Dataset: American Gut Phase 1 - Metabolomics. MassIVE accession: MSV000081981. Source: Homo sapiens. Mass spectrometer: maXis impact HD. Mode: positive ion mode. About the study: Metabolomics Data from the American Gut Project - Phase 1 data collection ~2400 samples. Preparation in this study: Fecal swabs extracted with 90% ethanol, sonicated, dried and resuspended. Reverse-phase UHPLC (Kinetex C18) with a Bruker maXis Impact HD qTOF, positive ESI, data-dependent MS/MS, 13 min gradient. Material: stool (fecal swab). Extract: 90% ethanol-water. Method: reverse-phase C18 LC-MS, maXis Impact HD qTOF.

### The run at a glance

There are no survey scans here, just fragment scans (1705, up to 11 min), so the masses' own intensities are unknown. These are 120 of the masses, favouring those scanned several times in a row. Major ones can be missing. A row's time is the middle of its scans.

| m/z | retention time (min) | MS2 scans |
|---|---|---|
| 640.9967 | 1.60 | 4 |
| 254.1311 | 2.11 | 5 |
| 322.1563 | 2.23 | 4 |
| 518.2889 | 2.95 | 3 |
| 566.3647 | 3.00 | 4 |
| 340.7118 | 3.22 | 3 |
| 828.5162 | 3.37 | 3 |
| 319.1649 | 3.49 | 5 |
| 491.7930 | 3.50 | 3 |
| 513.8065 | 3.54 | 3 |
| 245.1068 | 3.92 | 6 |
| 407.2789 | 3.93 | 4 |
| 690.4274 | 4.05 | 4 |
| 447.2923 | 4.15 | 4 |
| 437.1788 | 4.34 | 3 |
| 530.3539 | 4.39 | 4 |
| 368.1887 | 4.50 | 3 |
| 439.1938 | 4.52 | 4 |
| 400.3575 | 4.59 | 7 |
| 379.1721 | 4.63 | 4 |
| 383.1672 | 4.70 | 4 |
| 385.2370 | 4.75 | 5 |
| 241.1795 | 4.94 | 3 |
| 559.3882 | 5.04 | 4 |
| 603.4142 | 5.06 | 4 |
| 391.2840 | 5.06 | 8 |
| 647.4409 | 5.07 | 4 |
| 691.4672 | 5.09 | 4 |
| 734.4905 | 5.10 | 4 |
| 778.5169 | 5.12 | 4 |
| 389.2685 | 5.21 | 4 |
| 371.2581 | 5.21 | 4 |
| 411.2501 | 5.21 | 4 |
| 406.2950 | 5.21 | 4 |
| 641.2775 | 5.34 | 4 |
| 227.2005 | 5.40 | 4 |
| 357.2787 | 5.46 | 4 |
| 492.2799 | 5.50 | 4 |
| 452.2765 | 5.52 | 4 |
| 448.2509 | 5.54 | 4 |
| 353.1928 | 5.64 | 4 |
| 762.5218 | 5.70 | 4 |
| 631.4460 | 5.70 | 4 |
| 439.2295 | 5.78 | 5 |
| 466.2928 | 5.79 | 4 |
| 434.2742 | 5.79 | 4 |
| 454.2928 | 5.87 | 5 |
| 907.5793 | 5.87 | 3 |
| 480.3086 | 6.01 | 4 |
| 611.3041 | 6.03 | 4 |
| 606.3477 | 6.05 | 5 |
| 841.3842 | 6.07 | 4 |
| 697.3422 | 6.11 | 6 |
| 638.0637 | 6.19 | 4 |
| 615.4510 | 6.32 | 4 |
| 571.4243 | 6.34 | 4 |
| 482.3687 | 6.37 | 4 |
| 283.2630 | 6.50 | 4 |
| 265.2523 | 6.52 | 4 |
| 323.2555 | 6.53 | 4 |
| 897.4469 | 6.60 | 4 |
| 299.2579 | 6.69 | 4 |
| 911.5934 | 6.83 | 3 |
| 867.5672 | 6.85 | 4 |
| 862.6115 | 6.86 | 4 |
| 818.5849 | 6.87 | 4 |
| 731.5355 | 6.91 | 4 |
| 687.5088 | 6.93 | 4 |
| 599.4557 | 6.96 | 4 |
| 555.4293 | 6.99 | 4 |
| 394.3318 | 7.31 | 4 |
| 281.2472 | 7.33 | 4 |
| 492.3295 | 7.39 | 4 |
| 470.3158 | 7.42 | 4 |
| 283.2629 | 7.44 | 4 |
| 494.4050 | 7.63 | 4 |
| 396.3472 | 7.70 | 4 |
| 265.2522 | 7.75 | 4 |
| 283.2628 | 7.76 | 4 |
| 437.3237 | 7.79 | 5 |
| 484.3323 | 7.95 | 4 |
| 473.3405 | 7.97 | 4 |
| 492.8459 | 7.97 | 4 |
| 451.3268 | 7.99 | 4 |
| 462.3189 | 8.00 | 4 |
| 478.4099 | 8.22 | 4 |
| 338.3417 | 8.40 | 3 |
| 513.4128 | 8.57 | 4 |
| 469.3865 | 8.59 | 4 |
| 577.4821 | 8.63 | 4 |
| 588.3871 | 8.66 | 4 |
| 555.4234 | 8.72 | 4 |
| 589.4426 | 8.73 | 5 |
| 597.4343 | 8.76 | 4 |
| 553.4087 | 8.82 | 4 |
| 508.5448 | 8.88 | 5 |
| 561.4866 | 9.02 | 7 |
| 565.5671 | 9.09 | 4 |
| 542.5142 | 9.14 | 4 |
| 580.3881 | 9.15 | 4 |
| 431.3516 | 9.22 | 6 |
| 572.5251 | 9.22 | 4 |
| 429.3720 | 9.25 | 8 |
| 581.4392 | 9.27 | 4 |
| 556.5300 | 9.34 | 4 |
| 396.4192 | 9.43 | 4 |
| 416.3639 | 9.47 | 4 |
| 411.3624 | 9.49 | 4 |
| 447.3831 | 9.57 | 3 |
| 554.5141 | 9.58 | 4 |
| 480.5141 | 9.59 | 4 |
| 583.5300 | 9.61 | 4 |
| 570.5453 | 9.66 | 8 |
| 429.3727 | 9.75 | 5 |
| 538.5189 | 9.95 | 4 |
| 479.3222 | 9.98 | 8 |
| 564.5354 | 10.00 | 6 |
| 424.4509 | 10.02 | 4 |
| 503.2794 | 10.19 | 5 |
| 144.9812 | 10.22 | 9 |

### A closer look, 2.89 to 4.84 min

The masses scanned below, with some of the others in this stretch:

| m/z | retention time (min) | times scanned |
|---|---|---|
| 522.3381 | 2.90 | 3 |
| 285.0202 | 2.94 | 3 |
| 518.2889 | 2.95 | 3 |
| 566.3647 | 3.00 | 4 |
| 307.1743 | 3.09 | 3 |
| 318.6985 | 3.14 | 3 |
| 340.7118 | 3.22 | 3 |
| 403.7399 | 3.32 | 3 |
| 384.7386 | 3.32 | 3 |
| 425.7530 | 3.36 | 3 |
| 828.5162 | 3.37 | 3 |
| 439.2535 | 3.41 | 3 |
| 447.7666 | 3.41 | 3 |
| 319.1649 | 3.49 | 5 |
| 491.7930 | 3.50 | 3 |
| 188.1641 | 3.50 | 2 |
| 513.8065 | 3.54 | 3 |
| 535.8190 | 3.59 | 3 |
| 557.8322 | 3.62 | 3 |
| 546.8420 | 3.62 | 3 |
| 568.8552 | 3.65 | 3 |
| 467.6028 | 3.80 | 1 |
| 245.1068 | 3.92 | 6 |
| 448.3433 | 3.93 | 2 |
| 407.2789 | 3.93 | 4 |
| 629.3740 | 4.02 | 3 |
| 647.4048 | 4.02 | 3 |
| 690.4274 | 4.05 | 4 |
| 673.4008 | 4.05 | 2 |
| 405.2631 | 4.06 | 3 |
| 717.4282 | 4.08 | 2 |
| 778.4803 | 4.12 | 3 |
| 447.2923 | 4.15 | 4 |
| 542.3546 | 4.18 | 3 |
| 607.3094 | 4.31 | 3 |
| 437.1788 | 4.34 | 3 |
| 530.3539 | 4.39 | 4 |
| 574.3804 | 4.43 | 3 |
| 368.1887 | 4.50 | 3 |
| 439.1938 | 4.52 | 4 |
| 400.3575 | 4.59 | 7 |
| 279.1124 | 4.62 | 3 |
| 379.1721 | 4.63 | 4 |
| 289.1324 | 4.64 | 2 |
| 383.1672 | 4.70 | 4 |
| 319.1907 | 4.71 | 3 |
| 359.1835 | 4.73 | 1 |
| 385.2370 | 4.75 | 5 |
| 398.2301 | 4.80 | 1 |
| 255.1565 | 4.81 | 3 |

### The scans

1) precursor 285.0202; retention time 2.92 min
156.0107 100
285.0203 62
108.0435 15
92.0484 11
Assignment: [M+H]+ of Sulfachloropyridazine (C10H9ClN4O2S); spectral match. Nc1ccc(S(=O)(=O)Nc2ccc(Cl)nn2)cc1 Could also be Sulfaclozine (Nc1ccc(S(=O)(=O)Nc2cncc(Cl)n2)cc1).
Annotated peaks: 92.0484 C6H6N+; 108.0435 C6H6NO+; 156.0107 C6H6NO2S+; 285.0203 C10H10ClN4O2S+ precursor

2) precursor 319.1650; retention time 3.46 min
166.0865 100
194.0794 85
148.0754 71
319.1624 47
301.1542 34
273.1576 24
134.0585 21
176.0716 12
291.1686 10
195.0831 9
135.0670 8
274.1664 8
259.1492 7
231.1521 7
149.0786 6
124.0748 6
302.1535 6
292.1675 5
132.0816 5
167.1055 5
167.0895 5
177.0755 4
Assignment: C17H23N2O4+; most likely C17H22N2O4 as [M+H]+. No structure assigned.
Annotated peaks: 124.0748 C7H10NO+; 148.0754 C9H10NO+; 166.0865 C9H12NO2+; 167.1055 C10H15O2+; 273.1576 C16H21N2O2+ (loss of CH2O2); 291.1686 C16H23N2O3+ (loss of CO); 301.1542 C17H21N2O3+ (loss of H2O)

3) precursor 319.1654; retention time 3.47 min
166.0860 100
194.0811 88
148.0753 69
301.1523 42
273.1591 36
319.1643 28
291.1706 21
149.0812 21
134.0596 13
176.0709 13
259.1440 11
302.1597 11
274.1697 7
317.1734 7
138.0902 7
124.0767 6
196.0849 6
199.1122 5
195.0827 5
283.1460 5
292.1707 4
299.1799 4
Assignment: C17H23N2O4+; most likely C17H22N2O4 as [M+H]+. No structure assigned.
Annotated peaks: 134.0596 C8H8NO+; 138.0902 C8H12NO+; 148.0753 C9H10NO+; 166.0860 C9H12NO2+; 176.0709 C10H10NO2+; 194.0811 C10H12NO3+; 199.1122 C14H15O+; 259.1440 C15H19N2O2+ (loss of C2H4O2); 273.1591 C16H21N2O2+ (loss of CH2O2); 291.1706 C16H23N2O3+ (loss of CO); 301.1523 C17H21N2O3+ (loss of H2O); 319.1643 C17H23N2O4+ precursor

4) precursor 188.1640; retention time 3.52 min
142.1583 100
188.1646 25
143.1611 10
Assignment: C10H22NO2+; most likely C10H21NO2 as [M+H]+. No structure assigned.
Structure candidates for C10H21NO2 [M+H]+, most likely first: 2-Aminodecanoic acid, CCCCCCCCC(N)C(=O)O: 37%; 2-(dimethylamino)octanoic acid, CCCCCCC(C(=O)O)N(C)C: 3%; none of these: 60%
Annotated peaks: 142.1583 C9H20N+ (loss of CH2O2); 188.1646 C10H22NO2+ precursor

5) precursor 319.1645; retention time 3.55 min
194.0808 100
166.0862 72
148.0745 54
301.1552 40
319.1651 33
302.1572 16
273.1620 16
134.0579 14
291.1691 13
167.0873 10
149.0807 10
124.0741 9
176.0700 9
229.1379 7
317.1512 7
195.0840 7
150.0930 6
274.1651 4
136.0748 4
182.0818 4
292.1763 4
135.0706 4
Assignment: C17H23N2O4+; most likely C17H22N2O4 as [M+H]+. No structure assigned.
Annotated peaks: 136.0748 C8H10NO+; 148.0745 C9H10NO+; 166.0862 C9H12NO2+; 176.0700 C10H10NO2+; 182.0818 C9H12NO3+; 194.0808 C10H12NO3+; 291.1691 C16H23N2O3+ (loss of CO); 301.1552 C17H21N2O3+ (loss of H2O); 319.1651 C17H23N2O4+ precursor

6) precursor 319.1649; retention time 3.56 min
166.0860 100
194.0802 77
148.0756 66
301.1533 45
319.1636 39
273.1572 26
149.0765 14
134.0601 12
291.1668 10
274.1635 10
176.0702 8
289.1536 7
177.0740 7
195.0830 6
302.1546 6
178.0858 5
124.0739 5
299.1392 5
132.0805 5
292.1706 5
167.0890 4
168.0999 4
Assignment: C17H23N2O4+; most likely C17H22N2O4 as [M+H]+. No structure assigned.
Annotated peaks: 132.0805 C9H10N+; 134.0601 C8H8NO+; 148.0756 C9H10NO+; 166.0860 C9H12NO2+; 176.0702 C10H10NO2+; 178.0858 C10H12NO2+; 194.0802 C10H12NO3+; 289.1536 C16H21N2O3+ (loss of CH2O); 301.1533 C17H21N2O3+ (loss of H2O)

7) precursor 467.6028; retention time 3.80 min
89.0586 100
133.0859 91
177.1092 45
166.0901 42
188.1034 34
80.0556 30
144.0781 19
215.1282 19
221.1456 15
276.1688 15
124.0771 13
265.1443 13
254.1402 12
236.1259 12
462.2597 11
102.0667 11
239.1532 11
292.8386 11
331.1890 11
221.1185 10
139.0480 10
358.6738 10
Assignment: Fragments with one fitting formula: 133.0859 C6H13O3+, 89.0586 C4H9O2+.

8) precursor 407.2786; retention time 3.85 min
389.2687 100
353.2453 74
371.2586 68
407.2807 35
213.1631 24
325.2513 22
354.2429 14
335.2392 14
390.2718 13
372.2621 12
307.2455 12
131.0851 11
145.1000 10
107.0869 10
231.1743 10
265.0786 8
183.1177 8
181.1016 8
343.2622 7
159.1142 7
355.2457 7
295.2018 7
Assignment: The ion is C24H39O5+.
Annotated peaks: 131.0851 C10H11+; 145.1000 C11H13+; 181.1016 C14H13+; 213.1631 C16H21+; 231.1743 C16H23O+; 307.2455 C16H35O5+; 325.2513 C23H33O+; 343.2622 C23H35O2+ (loss of CH2O2 + H2O); 353.2453 C24H33O2+ (loss of 3 H2O); 355.2457 C20H35O5+ (loss of C4H4); 371.2586 C24H35O3+ (loss of 2 H2O); 389.2687 C24H37O4+ (loss of H2O); 407.2807 C24H39O5+ precursor

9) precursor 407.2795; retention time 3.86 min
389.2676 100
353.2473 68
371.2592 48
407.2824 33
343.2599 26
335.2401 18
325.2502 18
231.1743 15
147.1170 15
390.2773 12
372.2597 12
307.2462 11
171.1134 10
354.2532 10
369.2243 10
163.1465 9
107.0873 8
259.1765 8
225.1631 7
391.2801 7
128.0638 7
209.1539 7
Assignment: The ion is C24H39O5+. Likely class: Steroids and steroid derivatives.
Annotated peaks: 147.1170 C11H15+; 209.1539 C13H21O2+; 231.1743 C16H23O+; 307.2462 C16H35O5+; 325.2502 C23H33O+; 353.2473 C24H33O2+ (loss of 3 H2O); 371.2592 C24H35O3+ (loss of 2 H2O); 389.2676 C24H37O4+ (loss of H2O); 390.2773 C24H38O4+•; 407.2824 C24H39O5+ precursor

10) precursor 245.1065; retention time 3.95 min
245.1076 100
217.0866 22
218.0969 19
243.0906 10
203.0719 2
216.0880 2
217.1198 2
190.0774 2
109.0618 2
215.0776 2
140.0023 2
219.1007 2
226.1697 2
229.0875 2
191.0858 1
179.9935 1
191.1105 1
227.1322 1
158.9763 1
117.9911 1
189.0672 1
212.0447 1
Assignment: Tentative composition C17H13N2+. This scan alone may not settle the call.

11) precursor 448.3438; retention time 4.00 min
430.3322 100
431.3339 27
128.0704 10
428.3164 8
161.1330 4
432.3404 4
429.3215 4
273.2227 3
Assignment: The ion is C27H46NO4+.
Annotated peaks: 128.0704 C6H10NO2+; 161.1330 C12H17+; 430.3322 C27H44NO3+ (loss of H2O)

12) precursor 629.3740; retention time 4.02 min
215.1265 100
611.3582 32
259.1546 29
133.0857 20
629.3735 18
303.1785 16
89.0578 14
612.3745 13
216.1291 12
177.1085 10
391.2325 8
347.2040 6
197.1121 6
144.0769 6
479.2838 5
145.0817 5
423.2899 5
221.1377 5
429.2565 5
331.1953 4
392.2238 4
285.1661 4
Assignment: C29H57O14+; most likely C29H56O14 as [M+H]+. No structure assigned.
Structure candidates for C29H56O14 [M+H]+, most likely first: O=C(O)CCCCCCCC(=O)OCCOCCOCCOCCOCCOCCOCCOCCOCCOCCO (in silico): 20%; none of these: 80%
Annotated peaks: 133.0857 C6H13O3+; 215.1265 C11H19O4+; 221.1377 C10H21O5+; 259.1546 C13H23O5+; 303.1785 C15H27O6+; 347.2040 C17H31O7+; 391.2325 C19H35O8+; 479.2838 C23H43O10+; 629.3735 C29H57O14+ precursor

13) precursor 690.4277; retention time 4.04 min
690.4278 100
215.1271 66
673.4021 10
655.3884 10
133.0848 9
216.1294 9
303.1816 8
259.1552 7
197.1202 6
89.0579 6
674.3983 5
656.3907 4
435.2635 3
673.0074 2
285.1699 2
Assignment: C31H64NO15+; most likely C31H60O15 as [M+NH4]+. No structure assigned.
Structure candidates for C31H60O15 [M+NH4]+, most likely first: O=C(O)CCCCCCCC(=O)OCCOCCOCCOCCOCCOCCOCCOCCOCCOCCOCCO (in silico): 19%; none of these: 81%
Annotated peaks: 133.0848 C6H13O3+; 215.1271 C11H19O4+; 259.1552 C16H21NO2+•; 303.1816 C18H25NO3+•; 655.3884 C31H59O14+ (loss of H2O + NH3); 673.4021 C31H61O15+ (loss of NH3); 674.3983 C30H60NO15+ (loss of CH4); 690.4278 C31H64NO15+ precursor

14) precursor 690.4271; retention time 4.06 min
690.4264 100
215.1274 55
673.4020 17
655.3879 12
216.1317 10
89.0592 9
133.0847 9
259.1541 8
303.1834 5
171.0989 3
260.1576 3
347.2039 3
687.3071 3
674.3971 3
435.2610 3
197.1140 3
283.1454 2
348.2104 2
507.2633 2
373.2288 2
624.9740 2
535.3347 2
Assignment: C31H64NO15+; most likely C31H60O15 as [M+NH4]+. No structure assigned.
Structure candidates for C31H60O15 [M+NH4]+, most likely first: O=C(O)CCCCCCCC(=O)OCCOCCOCCOCCOCCOCCOCCOCCOCCOCCOCCO (in silico): 19%; none of these: 81%
Annotated peaks: 89.0592 C4H9O2+; 133.0847 C6H13O3+; 215.1274 C11H19O4+; 259.1541 C13H23O5+; 347.2039 C17H31O7+; 655.3879 C31H59O14+ (loss of H2O + NH3); 673.4020 C31H61O15+ (loss of NH3); 674.3971 C30H60NO15+ (loss of CH4); 690.4264 C31H64NO15+ precursor

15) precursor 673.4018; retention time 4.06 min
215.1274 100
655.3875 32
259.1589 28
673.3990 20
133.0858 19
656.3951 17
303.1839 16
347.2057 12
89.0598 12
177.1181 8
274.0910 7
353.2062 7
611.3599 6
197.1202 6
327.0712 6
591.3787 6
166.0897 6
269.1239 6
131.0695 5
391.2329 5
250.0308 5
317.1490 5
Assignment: Comes out with scan 13, and together they fit one molecule, C31H60O15, as [M+NH4]+ there and [M+H]+ here. The ion is then C31H61O15+.
Structure candidates for C31H60O15 [M+H]+, most likely first: O=C(O)CCCCCCCC(=O)OCCOCCOCCOCCOCCOCCOCCOCCOCCOCCOCCO (in silico): 22%; none of these: 78%
Annotated peaks: 89.0598 C4H9O2+; 131.0695 C6H11O3+; 133.0858 C6H13O3+; 215.1274 C11H19O4+; 269.1239 C10H21O8+; 327.0712 C14H15O9+; 347.2057 C17H31O7+; 391.2329 C19H35O8+; 611.3599 C29H55O13+ (loss of C2H6O2); 655.3875 C31H59O14+ (loss of H2O); 673.3990 C31H61O15+ precursor

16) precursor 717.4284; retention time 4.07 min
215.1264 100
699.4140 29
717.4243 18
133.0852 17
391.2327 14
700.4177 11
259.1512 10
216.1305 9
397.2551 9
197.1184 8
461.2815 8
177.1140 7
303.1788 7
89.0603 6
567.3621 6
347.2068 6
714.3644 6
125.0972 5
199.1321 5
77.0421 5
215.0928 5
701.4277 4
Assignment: C33H65O16+; most likely C33H64O16 as [M+H]+. No structure assigned.
Structure candidates for C33H64O16 [M+H]+, most likely first: O=C(O)CCCCCCCC(=O)OCCOCCOCCOCCOCCOCCOCCOCCOCCOCCOCCOCCO (in silico): 21%; none of these: 79%
Annotated peaks: 89.0603 C4H9O2+; 133.0852 C6H13O3+; 199.1321 C11H19O3+; 215.1264 C11H19O4+; 303.1788 C15H27O6+; 347.2068 C17H31O7+; 391.2327 C19H35O8+; 699.4140 C33H63O15+ (loss of H2O); 717.4243 C33H65O16+ precursor

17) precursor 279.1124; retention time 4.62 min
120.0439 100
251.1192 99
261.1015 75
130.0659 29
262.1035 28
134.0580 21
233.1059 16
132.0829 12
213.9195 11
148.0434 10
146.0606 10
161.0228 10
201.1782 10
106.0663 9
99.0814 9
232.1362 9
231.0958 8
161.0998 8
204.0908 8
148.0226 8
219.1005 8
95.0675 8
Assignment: C17H15N2O2+; most likely C17H14N2O2 as [M+H]+. No structure assigned.

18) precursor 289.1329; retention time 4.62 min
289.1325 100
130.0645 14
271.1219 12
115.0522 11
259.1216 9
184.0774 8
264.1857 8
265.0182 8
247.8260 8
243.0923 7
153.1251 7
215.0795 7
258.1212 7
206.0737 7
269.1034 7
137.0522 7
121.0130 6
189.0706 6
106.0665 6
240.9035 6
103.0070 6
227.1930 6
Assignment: Tentative composition C19H17N2O+.

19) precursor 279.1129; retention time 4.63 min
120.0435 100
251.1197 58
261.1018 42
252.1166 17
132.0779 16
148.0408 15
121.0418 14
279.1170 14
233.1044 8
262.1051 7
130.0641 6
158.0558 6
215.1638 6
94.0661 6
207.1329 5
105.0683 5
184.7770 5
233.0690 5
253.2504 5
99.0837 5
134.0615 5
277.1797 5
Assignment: C17H15N2O2+; most likely C17H14N2O2 as [M+H]+. No structure assigned.
Structure candidates for C17H14N2O2 [M+H]+, most likely first: 3-benzylidene-4-methyl-1H-1,4-benzodiazepine-2,5-dione, CN1C(=O)c2ccccc2NC(=O)C1=Cc1ccccc1: 43%; O=C1Nc2ccccc2C(=O)N2Cc3ccccc3CC12: 8%; none of these: 49%
Annotated peaks: 120.0435 C7H6NO+; 130.0641 C9H8N+; 233.0690 C15H9N2O+ (loss of C2H6O); 261.1018 C17H13N2O+ (loss of H2O)

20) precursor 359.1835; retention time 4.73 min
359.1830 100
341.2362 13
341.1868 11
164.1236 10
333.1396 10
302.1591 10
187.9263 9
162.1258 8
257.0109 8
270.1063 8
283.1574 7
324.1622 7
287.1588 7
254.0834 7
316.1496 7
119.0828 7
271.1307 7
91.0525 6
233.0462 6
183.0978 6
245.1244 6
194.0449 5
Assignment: Tentative composition C21H27O5+. This scan alone may not settle the call.

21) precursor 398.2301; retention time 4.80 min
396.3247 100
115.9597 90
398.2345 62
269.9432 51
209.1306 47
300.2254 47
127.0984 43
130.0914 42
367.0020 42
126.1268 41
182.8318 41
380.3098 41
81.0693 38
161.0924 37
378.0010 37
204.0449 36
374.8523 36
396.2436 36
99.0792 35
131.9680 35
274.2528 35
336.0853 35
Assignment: Tentative composition C17H37NO7P+. This scan alone may not settle the call.

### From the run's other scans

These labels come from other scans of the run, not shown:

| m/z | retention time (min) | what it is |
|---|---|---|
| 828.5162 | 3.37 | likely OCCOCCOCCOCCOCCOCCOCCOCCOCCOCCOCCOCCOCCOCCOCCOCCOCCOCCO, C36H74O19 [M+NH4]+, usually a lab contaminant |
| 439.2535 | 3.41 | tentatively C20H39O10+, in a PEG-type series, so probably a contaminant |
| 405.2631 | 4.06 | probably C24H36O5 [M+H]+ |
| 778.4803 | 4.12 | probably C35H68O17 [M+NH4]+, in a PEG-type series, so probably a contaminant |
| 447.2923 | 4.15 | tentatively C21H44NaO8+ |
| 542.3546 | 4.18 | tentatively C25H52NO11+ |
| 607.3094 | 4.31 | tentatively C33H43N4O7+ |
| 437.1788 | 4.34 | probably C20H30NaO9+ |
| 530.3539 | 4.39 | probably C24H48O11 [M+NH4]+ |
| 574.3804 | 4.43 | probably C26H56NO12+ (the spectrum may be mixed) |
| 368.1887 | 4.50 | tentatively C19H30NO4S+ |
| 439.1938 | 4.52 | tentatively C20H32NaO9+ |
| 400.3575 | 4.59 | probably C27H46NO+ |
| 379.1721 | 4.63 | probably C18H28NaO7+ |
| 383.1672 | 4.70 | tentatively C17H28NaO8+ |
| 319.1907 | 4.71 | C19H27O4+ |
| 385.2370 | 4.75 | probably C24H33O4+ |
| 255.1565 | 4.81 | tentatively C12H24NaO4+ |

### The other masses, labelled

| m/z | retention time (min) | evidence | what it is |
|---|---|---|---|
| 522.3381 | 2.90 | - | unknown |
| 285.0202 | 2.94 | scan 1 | putatively Sulfachloropyridazine or an isomer, C10H9ClN4O2S [M+H]+, often an added standard |
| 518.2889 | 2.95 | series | likely an ethoxylated polymer, one of a series 44.026 Da apart in neutral mass |
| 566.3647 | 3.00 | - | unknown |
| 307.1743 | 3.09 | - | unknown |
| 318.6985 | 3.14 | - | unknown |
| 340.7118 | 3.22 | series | likely an ethoxylated polymer, one of a series 44.026 Da apart in neutral mass |
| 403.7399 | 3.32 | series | likely an ethoxylated polymer, one of a series 44.026 Da apart in neutral mass |
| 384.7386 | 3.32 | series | likely an ethoxylated polymer, one of a series 44.026 Da apart in neutral mass |
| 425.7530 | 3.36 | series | likely an ethoxylated polymer, one of a series 44.026 Da apart in neutral mass |
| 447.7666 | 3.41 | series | likely an ethoxylated polymer, one of a series 44.026 Da apart in neutral mass |
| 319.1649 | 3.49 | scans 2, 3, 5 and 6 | probably C17H22N2O4 [M+H]+ |
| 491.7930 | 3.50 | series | likely an ethoxylated polymer, one of a series 44.026 Da apart in neutral mass |
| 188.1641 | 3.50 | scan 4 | probably C10H21NO2 [M+H]+ |
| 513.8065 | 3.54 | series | likely an ethoxylated polymer, one of a series 44.026 Da apart in neutral mass |
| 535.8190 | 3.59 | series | likely an ethoxylated polymer, one of a series 44.026 Da apart in neutral mass |
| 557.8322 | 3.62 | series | likely an ethoxylated polymer, one of a series 44.026 Da apart in neutral mass |
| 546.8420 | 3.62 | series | likely an ethoxylated polymer, one of a series 44.026 Da apart in neutral mass |
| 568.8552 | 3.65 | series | likely an ethoxylated polymer, one of a series 44.026 Da apart in neutral mass |
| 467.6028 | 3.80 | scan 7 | unknown |
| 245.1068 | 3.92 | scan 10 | tentatively C17H13N2+ |
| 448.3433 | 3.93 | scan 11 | C27H46NO4+ |
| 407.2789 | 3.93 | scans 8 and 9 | C24H39O5+ |
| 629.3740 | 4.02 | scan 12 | probably C29H56O14 [M+H]+, in a PEG-type series, so probably a contaminant |
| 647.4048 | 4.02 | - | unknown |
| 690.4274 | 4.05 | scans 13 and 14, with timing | probably [M+NH4]+ of the molecule that gives 673.4008 (C31H60O15), in a PEG-type series, so probably a contaminant |
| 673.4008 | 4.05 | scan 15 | probably C31H60O15 [M+H]+, in a PEG-type series, so probably a contaminant |
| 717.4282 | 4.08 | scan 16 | probably C33H64O16 [M+H]+, in a PEG-type series, so probably a contaminant |
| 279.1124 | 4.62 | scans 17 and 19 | probably C17H14N2O2 [M+H]+ |
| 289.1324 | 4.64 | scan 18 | tentatively C19H17N2O+ |
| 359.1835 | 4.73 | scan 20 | tentatively C21H27O5+ |
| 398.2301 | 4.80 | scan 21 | tentatively C17H37NO7P+ |

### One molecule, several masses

- At 4.05 min, 2 masses probably come from one molecule, C31H60O15, in a PEG-type series, so probably a contaminant: 673.4008 [M+H]+ and 690.4274 [M+NH4]+.